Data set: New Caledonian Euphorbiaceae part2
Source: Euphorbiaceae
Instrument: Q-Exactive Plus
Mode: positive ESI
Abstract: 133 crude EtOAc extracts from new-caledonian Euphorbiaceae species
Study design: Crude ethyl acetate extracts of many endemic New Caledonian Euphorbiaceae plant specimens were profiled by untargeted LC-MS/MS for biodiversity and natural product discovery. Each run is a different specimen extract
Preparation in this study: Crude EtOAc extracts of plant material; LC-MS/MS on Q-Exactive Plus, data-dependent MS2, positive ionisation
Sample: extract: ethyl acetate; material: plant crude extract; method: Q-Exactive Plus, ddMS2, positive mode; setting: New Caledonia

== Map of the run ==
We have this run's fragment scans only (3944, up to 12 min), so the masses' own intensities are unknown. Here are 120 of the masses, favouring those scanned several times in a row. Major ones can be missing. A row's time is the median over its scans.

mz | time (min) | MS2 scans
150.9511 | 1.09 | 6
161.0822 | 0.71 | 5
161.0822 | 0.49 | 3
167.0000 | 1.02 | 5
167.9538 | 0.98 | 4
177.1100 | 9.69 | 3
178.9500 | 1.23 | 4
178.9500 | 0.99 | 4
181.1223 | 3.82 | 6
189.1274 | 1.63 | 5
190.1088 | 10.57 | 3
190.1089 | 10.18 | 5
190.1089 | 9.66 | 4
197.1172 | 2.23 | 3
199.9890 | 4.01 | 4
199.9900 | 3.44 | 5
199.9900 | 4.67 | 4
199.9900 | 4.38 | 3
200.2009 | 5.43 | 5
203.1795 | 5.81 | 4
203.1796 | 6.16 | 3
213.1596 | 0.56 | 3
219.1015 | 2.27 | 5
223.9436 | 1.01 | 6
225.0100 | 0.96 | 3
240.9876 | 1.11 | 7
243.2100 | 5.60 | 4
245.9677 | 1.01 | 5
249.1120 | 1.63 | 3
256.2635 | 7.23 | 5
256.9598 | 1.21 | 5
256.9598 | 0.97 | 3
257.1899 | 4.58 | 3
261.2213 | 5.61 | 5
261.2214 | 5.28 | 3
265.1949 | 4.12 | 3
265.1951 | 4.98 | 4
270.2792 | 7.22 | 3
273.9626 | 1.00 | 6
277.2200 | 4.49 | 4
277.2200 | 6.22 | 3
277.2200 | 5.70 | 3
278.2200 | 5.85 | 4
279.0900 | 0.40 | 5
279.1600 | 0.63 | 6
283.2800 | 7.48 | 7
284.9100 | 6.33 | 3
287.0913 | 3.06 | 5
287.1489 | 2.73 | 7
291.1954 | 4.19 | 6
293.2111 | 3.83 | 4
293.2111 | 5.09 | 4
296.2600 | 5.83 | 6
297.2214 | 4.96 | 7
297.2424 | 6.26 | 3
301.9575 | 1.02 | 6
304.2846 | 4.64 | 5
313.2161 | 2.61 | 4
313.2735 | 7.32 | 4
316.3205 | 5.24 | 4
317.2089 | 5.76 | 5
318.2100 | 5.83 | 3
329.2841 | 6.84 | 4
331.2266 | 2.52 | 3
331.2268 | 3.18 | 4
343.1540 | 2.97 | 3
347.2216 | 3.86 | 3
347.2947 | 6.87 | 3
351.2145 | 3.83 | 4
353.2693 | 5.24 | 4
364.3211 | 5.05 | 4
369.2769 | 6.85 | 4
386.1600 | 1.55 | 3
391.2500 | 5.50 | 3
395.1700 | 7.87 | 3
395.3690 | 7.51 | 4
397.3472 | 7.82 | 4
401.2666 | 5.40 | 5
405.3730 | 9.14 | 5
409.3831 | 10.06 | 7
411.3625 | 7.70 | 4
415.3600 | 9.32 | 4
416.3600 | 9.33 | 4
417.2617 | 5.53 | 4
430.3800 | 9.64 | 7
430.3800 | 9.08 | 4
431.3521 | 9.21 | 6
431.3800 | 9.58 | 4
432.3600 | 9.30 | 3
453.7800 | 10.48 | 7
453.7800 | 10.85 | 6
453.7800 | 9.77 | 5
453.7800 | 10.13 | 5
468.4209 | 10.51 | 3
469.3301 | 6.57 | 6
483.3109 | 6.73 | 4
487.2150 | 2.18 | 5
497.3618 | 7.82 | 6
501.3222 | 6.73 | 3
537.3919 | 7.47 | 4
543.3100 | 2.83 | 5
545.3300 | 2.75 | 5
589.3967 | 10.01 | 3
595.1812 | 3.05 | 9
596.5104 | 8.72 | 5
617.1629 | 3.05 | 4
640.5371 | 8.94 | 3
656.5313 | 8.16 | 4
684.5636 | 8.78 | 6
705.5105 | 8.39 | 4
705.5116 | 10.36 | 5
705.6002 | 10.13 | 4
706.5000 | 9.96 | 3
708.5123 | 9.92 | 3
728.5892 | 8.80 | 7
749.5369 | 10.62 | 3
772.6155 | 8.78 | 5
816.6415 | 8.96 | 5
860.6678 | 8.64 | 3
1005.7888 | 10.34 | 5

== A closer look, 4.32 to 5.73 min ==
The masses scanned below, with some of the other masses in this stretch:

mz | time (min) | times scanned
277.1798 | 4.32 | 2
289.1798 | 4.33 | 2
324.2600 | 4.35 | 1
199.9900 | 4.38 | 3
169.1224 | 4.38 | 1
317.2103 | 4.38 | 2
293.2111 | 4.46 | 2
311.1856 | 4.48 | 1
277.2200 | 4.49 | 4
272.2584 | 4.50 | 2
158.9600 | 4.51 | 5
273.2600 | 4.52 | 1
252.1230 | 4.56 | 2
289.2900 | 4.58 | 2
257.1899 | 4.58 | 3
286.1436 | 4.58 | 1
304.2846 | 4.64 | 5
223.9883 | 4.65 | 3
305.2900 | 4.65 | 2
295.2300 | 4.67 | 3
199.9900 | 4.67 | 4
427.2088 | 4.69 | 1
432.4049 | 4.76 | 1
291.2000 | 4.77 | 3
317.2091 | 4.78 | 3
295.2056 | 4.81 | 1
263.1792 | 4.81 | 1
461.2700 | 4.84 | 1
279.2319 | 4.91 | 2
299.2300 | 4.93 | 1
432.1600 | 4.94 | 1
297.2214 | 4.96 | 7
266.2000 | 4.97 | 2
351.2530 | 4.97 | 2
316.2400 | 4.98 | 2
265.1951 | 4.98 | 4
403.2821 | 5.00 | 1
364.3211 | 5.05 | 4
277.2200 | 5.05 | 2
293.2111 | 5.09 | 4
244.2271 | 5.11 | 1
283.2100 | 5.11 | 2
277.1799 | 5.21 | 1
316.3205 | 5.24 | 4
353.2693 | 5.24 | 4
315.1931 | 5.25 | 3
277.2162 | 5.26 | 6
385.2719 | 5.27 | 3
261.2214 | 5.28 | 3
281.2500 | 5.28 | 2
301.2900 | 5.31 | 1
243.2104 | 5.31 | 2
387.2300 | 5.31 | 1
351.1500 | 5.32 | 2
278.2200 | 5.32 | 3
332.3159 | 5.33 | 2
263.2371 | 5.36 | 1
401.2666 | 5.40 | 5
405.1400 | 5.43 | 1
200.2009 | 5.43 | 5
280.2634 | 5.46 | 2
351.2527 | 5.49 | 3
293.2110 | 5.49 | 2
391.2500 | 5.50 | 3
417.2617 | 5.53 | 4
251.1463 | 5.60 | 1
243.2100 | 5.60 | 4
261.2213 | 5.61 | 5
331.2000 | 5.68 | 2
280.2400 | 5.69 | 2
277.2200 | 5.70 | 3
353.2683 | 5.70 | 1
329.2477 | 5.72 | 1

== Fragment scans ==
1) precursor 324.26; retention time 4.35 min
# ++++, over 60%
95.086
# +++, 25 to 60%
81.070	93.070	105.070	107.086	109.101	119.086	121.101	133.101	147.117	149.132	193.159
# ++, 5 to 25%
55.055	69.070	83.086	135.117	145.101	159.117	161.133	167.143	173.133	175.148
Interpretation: By mass alone: 119.086 C9H11+, 109.101 C8H13+, 107.086 C8H11+, 105.070 C8H9+, 95.086 C7H11+, 93.070 C7H9+, 83.086 C6H11+, 81.070 C6H9+, 69.070 C5H9+, 55.055 C4H7+. Formula: undetermined. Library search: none.

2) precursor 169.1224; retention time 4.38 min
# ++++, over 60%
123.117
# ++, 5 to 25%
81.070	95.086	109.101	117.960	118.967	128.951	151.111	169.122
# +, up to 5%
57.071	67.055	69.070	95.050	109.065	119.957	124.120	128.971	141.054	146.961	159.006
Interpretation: By mass alone: 123.117 C9H15+, 109.101 C8H13+, 95.086 C7H11+, 81.070 C6H9+. Formula: undetermined. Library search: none.

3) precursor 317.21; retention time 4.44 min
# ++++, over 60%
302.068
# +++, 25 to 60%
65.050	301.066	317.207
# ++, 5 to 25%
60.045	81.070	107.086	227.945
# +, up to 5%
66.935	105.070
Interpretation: By mass alone: 107.086 C8H11+, 81.070 C6H9+, 60.045 C2H6NO+. Formula: undetermined. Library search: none.

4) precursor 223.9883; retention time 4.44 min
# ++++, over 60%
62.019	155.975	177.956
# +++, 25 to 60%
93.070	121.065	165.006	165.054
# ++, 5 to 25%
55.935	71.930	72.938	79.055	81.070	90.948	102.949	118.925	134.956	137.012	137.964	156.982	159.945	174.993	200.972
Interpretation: Reads as iron adduct ion (FeC7H8N2O3+).

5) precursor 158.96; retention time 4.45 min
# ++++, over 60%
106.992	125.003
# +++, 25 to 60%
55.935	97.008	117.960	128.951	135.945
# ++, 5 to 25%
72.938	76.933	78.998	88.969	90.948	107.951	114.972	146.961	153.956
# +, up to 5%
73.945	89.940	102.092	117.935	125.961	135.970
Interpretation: Reads as calcium adduct ion (CaC4H2NO2Na+).

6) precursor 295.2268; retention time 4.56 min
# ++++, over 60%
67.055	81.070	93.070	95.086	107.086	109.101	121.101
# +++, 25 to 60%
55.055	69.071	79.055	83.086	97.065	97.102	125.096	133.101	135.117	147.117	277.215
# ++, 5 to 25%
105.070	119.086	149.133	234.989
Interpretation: C18H30O3, [M+H]+: FA 18:3;O or an isomer (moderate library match). Only the carbons, unsaturation and extra oxygens of the chain are known.
Peaks: 55.055 C4H7+ | 67.055 C5H7+ | 69.071 C5H9+ | 79.055 C6H7+ | 81.070 C6H9+ | 83.086 C6H11+ | 93.070 C7H9+ | 95.086 C7H11+ | 97.065 C6H9O+ | 97.102 C7H13+ | 105.070 C8H9+ | 107.086 C8H11+ | 109.101 C8H13+ | 119.086 C9H11+ | 125.096 C8H13O+ | 135.117 C10H15+ | 147.117 C11H15+ | 149.133 C11H17+

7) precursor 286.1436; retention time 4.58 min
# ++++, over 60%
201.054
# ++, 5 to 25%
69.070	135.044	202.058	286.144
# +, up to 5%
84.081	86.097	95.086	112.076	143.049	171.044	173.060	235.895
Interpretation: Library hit: Piperine; C17H19NO3; [M+H]+; O=C(C=CC=Cc1ccc2c(c1)OCO2)N1CCCCC1.
Peaks: 69.070 C5H9+ | 84.081 C5H10N+ tetrahydropyridinium (piperidine type) | 86.097 C5H12N+ (*N1CCCCC1) | 112.076 C6H10NO+ (*C(=O)N1CCCCC1) | 135.044 C8H7O2+ | 143.049 C10H7O+ | 171.044 C11H7O2+ | 173.060 C11H9O2+ (*C=CC=Cc1ccc2c(c1)OCO2) | 201.054 C12H9O3+ (*C(=O)C=CC=Cc1ccc2c(c1)OCO2) | 286.144 precursor

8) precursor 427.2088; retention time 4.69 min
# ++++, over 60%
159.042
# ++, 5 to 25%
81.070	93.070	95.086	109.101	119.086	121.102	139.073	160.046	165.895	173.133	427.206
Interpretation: By mass alone: 173.133 C13H17+, 119.086 C9H11+, 109.101 C8H13+, 95.086 C7H11+, 93.070 C7H9+, 81.070 C6H9+. Formula: undetermined. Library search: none.

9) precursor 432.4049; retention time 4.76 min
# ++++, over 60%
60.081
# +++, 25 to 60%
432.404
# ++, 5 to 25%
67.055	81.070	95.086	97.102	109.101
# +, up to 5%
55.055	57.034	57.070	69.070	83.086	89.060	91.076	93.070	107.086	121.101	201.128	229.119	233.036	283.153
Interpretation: By mass alone: 109.101 C8H13+, 97.102 C7H13+, 95.086 C7H11+, 81.070 C6H9+, 67.055 C5H7+, 60.081 C3H10N+. Formula: undetermined. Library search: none.

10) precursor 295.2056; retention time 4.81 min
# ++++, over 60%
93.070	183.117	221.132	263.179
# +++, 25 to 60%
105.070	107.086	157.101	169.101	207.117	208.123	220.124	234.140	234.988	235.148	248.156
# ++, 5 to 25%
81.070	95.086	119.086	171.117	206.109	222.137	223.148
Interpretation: By mass alone: 171.117 C13H15+, 157.101 C12H13+, 119.086 C9H11+, 107.086 C8H11+, 105.070 C8H9+, 95.086 C7H11+, 93.070 C7H9+, 81.070 C6H9+. Formula: undetermined. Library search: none.

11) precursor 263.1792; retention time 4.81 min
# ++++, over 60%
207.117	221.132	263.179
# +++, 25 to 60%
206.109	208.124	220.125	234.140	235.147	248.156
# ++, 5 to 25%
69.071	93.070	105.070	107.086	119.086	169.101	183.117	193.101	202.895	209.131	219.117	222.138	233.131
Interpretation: By mass alone: 169.101 C13H13+, 119.086 C9H11+, 107.086 C8H11+, 105.070 C8H9+, 93.070 C7H9+, 69.071 C5H9+. Formula: undetermined. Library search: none.

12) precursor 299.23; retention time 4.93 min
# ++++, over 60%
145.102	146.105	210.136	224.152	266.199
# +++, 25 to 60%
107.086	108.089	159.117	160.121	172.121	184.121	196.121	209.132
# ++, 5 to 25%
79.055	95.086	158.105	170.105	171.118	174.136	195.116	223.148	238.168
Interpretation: By mass alone: 95.086 C7H11+, 79.055 C6H7+. Formula: undetermined. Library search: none.

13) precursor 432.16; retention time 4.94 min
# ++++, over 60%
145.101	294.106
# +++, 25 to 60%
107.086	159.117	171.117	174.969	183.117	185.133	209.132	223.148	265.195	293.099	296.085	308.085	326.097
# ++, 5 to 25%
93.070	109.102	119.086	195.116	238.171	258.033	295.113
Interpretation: By mass alone: 171.117 C13H15+, 159.117 C12H15+, 145.101 C11H13+, 119.086 C9H11+, 109.102 C8H13+, 107.086 C8H11+, 93.070 C7H9+. Formula: undetermined. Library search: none.

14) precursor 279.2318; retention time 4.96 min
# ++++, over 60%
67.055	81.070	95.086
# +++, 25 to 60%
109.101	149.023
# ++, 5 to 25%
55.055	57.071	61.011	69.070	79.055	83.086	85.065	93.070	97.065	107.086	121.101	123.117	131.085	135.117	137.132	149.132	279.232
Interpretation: Lipid FA 18:2;O (C18H32O3, [M+H-H2O]+), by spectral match. Only the carbons, unsaturation and extra oxygens of the chain are known.
Peaks: 55.055 C4H7+ | 57.071 C4H9+ | 67.055 C5H7+ | 69.070 C5H9+ | 79.055 C6H7+ | 81.070 C6H9+ | 83.086 C6H11+ | 85.065 C5H9O+ | 93.070 C7H9+ | 95.086 C7H11+ | 97.065 C6H9O+ | 107.086 C8H11+ | 109.101 C8H13+ | 123.117 C9H15+ | 131.085 C10H11+ | 135.117 C10H15+ | 137.132 C10H17+ | 149.132 C11H17+ | 279.232 precursor

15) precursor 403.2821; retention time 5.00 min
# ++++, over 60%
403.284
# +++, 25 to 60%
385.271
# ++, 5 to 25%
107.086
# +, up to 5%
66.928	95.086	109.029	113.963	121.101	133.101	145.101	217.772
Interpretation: By mass alone: 145.101 C11H13+, 109.029 C6H5O2+, 107.086 C8H11+, 95.086 C7H11+. Formula: undetermined. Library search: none.

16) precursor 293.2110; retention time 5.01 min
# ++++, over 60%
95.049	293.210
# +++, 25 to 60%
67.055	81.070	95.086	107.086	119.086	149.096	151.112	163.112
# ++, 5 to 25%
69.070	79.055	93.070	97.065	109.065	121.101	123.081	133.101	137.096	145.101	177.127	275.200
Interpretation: [M+H-H2O]+ of FA 18:3;O2, C18H30O4; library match, given at the level the spectrum supports.
Peaks: 67.055 C5H7+ | 69.070 C5H9+ | 79.055 C6H7+ | 81.070 C6H9+ | 93.070 C7H9+ | 95.049 C6H7O+ | 95.086 C7H11+ | 97.065 C6H9O+ | 107.086 C8H11+ | 109.065 C7H9O+ | 119.086 C9H11+ | 123.081 C8H11O+ | 137.096 C9H13O+ | 145.101 C11H13+ | 149.096 C10H13O+ | 163.112 C11H15O+ | 177.127 C12H17O+ | 275.200 C18H27O2+ loss of H2O | 293.210 precursor

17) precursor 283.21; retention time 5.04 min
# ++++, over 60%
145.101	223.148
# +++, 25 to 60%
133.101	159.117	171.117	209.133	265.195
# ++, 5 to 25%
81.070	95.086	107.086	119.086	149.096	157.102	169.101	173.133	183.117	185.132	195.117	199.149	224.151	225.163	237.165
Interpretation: By mass alone: 107.086 C8H11+, 95.086 C7H11+, 81.070 C6H9+. Formula: undetermined. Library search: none.

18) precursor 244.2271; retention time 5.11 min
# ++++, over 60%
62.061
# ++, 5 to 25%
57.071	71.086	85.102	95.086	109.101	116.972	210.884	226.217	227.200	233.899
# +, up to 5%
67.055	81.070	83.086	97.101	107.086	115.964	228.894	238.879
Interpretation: Neutral formula C14H29NO2 ([M+H]+); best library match N-lauroylethanolamine, SMILES CCCCCCCCCCCC(=O)NCCO. The spectrum does not place double bonds or branches.
Peaks: 57.071 C4H9+ | 62.061 C2H8NO+ | 67.055 C5H7+ | 71.086 C5H11+ | 81.070 C6H9+ | 95.086 C7H11+ | 109.101 C8H13+ | 226.217 C14H28NO+ loss of H2O

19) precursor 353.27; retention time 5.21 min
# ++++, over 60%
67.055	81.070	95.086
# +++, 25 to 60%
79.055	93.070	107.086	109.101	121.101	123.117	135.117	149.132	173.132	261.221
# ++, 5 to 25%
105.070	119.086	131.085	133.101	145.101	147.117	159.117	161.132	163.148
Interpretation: [M+H]+ of MG 18:3, C21H36O4; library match, given at the level the spectrum supports.
Peaks: 67.055 C5H7+ | 79.055 C6H7+ | 81.070 C6H9+ | 93.070 C7H9+ | 95.086 C7H11+ | 105.070 C8H9+ | 107.086 C8H11+ | 109.101 C8H13+ | 119.086 C9H11+ | 123.117 C9H15+ | 131.085 C10H11+ | 135.117 C10H15+ | 145.101 C11H13+ | 147.117 C11H15+ | 149.132 C11H17+ | 159.117 C12H15+ | 161.132 C12H17+ | 163.148 C12H19+ | 173.132 C13H17+ | 261.221 C18H29O+ loss of C3H8O3

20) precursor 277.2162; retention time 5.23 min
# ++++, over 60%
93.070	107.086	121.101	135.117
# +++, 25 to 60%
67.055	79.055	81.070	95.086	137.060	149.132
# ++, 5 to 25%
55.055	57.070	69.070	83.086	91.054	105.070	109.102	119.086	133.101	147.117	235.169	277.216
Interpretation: FA 18:3;O, C18H30O3, [M+H-H2O]+ (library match).
Peaks: 55.055 C4H7+ | 57.070 C4H9+ | 67.055 C5H7+ | 69.070 C5H9+ | 79.055 C6H7+ | 81.070 C6H9+ | 83.086 C6H11+ | 91.054 C7H7+ | 93.070 C7H9+ | 95.086 C7H11+ | 105.070 C8H9+ | 107.086 C8H11+ | 109.102 C8H13+ | 119.086 C9H11+ | 135.117 C10H15+ | 137.060 C8H9O2+ | 147.117 C11H15+ | 149.132 C11H17+ | 235.169 C15H23O2+ loss of C3H6 | 277.216 precursor

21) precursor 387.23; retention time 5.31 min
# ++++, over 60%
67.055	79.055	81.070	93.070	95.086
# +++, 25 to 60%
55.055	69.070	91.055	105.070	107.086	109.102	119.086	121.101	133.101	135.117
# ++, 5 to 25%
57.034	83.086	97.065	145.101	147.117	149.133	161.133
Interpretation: By mass alone: 161.133 C12H17+, 149.133 C11H17+, 147.117 C11H15+, 145.101 C11H13+, 135.117 C10H15+, 119.086 C9H11+, 109.102 C8H13+, 107.086 C8H11+, 105.070 C8H9+, 97.065 C6H9O+, 95.086 C7H11+, 93.070 C7H9+, 91.055 C7H7+, 83.086 C6H11+, 81.070 C6H9+, 79.055 C6H7+, 69.070 C5H9+, 67.055 C5H7+, 57.034 C3H5O+, 55.055 C4H7+. Possible markers: 91.055 (benzyl or tropylium). Formula: undetermined. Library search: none.

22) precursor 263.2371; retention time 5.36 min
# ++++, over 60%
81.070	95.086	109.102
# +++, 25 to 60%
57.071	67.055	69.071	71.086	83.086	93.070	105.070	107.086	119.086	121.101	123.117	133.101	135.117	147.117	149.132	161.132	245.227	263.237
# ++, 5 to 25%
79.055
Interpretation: FA 18:2, C18H32O2, [M+H-H2O]+ (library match).
Peaks: 57.071 C4H9+ | 67.055 C5H7+ | 69.071 C5H9+ | 71.086 C5H11+ | 79.055 C6H7+ | 81.070 C6H9+ | 83.086 C6H11+ | 93.070 C7H9+ | 95.086 C7H11+ | 105.070 C8H9+ | 107.086 C8H11+ | 109.102 C8H13+ | 119.086 C9H11+ | 123.117 C9H15+ | 135.117 C10H15+ | 147.117 C11H15+ | 149.132 C11H17+ | 161.132 C12H17+ | 263.237 precursor

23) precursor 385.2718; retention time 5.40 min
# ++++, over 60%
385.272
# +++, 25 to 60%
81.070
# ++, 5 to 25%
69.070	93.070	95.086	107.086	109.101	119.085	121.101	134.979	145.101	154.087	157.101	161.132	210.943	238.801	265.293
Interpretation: By mass alone: 161.132 C12H17+, 157.101 C12H13+, 119.085 C9H11+, 109.101 C8H13+, 107.086 C8H11+, 95.086 C7H11+, 93.070 C7H9+, 81.070 C6H9+, 69.070 C5H9+. Formula: undetermined. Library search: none.

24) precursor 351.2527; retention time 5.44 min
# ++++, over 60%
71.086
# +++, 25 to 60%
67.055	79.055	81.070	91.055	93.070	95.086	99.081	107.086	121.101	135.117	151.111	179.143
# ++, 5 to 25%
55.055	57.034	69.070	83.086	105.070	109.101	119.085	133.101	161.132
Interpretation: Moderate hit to 10-Gingerol, CCCCCCCCCC(O)CC(=O)CCc1ccc(O)c(OC)c1; C21H34O4 as [M+H]+. The formula is firmer than the structure. Branching and double-bond position are not determined by this spectrum.
Peaks: 55.055 C4H7+ | 57.034 C3H5O+ | 67.055 C5H7+ | 69.070 C5H9+ | 71.086 C5H11+ | 79.055 C6H7+ | 81.070 C6H9+ | 83.086 C6H11+ | 91.055 C7H7+ | 93.070 C7H9+ | 95.086 C7H11+ | 105.070 C8H9+ | 107.086 C8H11+ | 109.101 C8H13+ | 119.085 C9H11+ | 135.117 C10H15+

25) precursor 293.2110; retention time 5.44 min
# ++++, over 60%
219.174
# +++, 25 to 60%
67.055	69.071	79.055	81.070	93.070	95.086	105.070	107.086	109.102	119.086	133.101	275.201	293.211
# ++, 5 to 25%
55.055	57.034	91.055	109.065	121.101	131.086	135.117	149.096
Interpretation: Level 4: C18H29O3+.
Peaks: 55.055 C4H7+ | 57.034 C3H5O+ | 67.055 C5H7+ | 69.071 C5H9+ | 79.055 C6H7+ | 81.070 C6H9+ | 91.055 C7H7+ | 93.070 C7H9+ | 95.086 C7H11+ | 105.070 C8H9+ | 107.086 C8H11+ | 109.065 C7H9O+ | 109.102 C8H13+ | 119.086 C9H11+ | 131.086 C10H11+ | 135.117 C10H15+ | 149.096 C10H13O+ | 219.174 C15H23O+ loss of C3H6O2 | 275.201 C18H27O2+ loss of H2O | 293.211 precursor

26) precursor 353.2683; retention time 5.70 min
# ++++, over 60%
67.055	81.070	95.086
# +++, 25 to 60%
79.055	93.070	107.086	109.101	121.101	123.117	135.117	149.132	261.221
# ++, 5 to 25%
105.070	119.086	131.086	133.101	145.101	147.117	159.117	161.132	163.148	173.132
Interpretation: C21H36O4, seen as [M+H]+: MG 18:3.
Peaks: 67.055 C5H7+ | 79.055 C6H7+ | 81.070 C6H9+ | 93.070 C7H9+ | 95.086 C7H11+ | 105.070 C8H9+ | 107.086 C8H11+ | 109.101 C8H13+ | 119.086 C9H11+ | 123.117 C9H15+ | 131.086 C10H11+ | 135.117 C10H15+ | 145.101 C11H13+ | 147.117 C11H15+ | 149.132 C11H17+ | 159.117 C12H15+ | 161.132 C12H17+ | 163.148 C12H19+ | 173.132 C13H17+ | 261.221 C18H29O+ loss of C3H8O3

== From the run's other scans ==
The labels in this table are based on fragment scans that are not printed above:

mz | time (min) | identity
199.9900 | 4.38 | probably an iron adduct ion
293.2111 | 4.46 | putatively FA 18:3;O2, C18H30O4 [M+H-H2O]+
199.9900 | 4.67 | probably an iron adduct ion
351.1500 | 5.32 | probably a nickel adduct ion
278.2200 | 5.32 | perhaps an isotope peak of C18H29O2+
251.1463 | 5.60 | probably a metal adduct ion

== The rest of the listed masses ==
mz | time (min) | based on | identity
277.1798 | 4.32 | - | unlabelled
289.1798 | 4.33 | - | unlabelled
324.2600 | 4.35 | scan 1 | unlabelled
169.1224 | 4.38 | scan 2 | unlabelled
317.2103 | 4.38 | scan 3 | unlabelled
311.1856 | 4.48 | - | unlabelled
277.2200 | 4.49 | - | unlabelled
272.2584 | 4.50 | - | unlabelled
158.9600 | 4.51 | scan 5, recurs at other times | probably a calcium adduct ion (perhaps background, or a peak's tail)
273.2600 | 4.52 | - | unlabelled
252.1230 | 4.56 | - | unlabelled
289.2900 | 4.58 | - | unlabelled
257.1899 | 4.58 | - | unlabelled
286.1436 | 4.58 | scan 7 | putatively Piperine, C17H19NO3 [M+H]+
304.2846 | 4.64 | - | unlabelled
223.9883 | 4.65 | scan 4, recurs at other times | probably an iron adduct ion (perhaps background, or a peak's tail)
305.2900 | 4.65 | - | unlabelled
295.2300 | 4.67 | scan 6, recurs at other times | tentatively FA 18:3;O or an isomer, C18H30O3 [M+H]+ (perhaps background, or a peak's tail)
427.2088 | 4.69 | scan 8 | unlabelled
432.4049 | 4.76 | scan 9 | unlabelled
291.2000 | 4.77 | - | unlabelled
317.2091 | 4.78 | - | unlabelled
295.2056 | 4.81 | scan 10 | unlabelled
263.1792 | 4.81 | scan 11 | unlabelled
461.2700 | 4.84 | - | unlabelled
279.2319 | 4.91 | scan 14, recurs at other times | putatively FA 18:2;O, C18H32O3 [M+H-H2O]+ (perhaps background, or a peak's tail)
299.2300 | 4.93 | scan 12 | unlabelled
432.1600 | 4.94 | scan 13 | unlabelled
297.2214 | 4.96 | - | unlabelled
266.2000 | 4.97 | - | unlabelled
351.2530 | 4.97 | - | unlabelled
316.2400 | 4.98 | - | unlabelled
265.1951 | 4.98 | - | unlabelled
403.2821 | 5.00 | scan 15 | unlabelled
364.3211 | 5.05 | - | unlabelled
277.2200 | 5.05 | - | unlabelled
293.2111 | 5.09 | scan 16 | putatively FA 18:3;O2, C18H30O4 [M+H-H2O]+
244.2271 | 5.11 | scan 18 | putatively N-lauroylethanolamine or an isomer, C14H29NO2 [M+H]+
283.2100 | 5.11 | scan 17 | unlabelled
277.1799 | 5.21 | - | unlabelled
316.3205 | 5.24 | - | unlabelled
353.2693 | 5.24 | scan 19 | putatively MG 18:3, C21H36O4 [M+H]+
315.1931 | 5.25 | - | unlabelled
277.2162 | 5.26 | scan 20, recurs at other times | putatively FA 18:3;O, C18H30O3 [M+H-H2O]+ (perhaps background, or a peak's tail)
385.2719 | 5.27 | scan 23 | unlabelled
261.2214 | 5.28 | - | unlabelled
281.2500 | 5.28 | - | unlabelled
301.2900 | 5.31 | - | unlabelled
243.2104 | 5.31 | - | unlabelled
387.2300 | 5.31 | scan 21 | unlabelled
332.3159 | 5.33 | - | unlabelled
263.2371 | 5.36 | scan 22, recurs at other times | putatively FA 18:2, C18H32O2 [M+H-H2O]+ (perhaps background, or a peak's tail)
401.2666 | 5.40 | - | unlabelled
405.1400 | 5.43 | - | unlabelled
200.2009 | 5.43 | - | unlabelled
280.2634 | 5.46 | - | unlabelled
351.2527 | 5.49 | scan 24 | tentatively 10-Gingerol or an isomer, C21H34O4 [M+H]+
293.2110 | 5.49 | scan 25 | C18H29O3+
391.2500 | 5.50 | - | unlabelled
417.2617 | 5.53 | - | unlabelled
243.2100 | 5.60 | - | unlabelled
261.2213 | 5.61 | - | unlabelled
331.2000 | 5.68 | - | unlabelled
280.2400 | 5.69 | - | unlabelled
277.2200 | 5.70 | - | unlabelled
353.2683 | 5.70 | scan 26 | putatively MG 18:3, C21H36O4 [M+H]+
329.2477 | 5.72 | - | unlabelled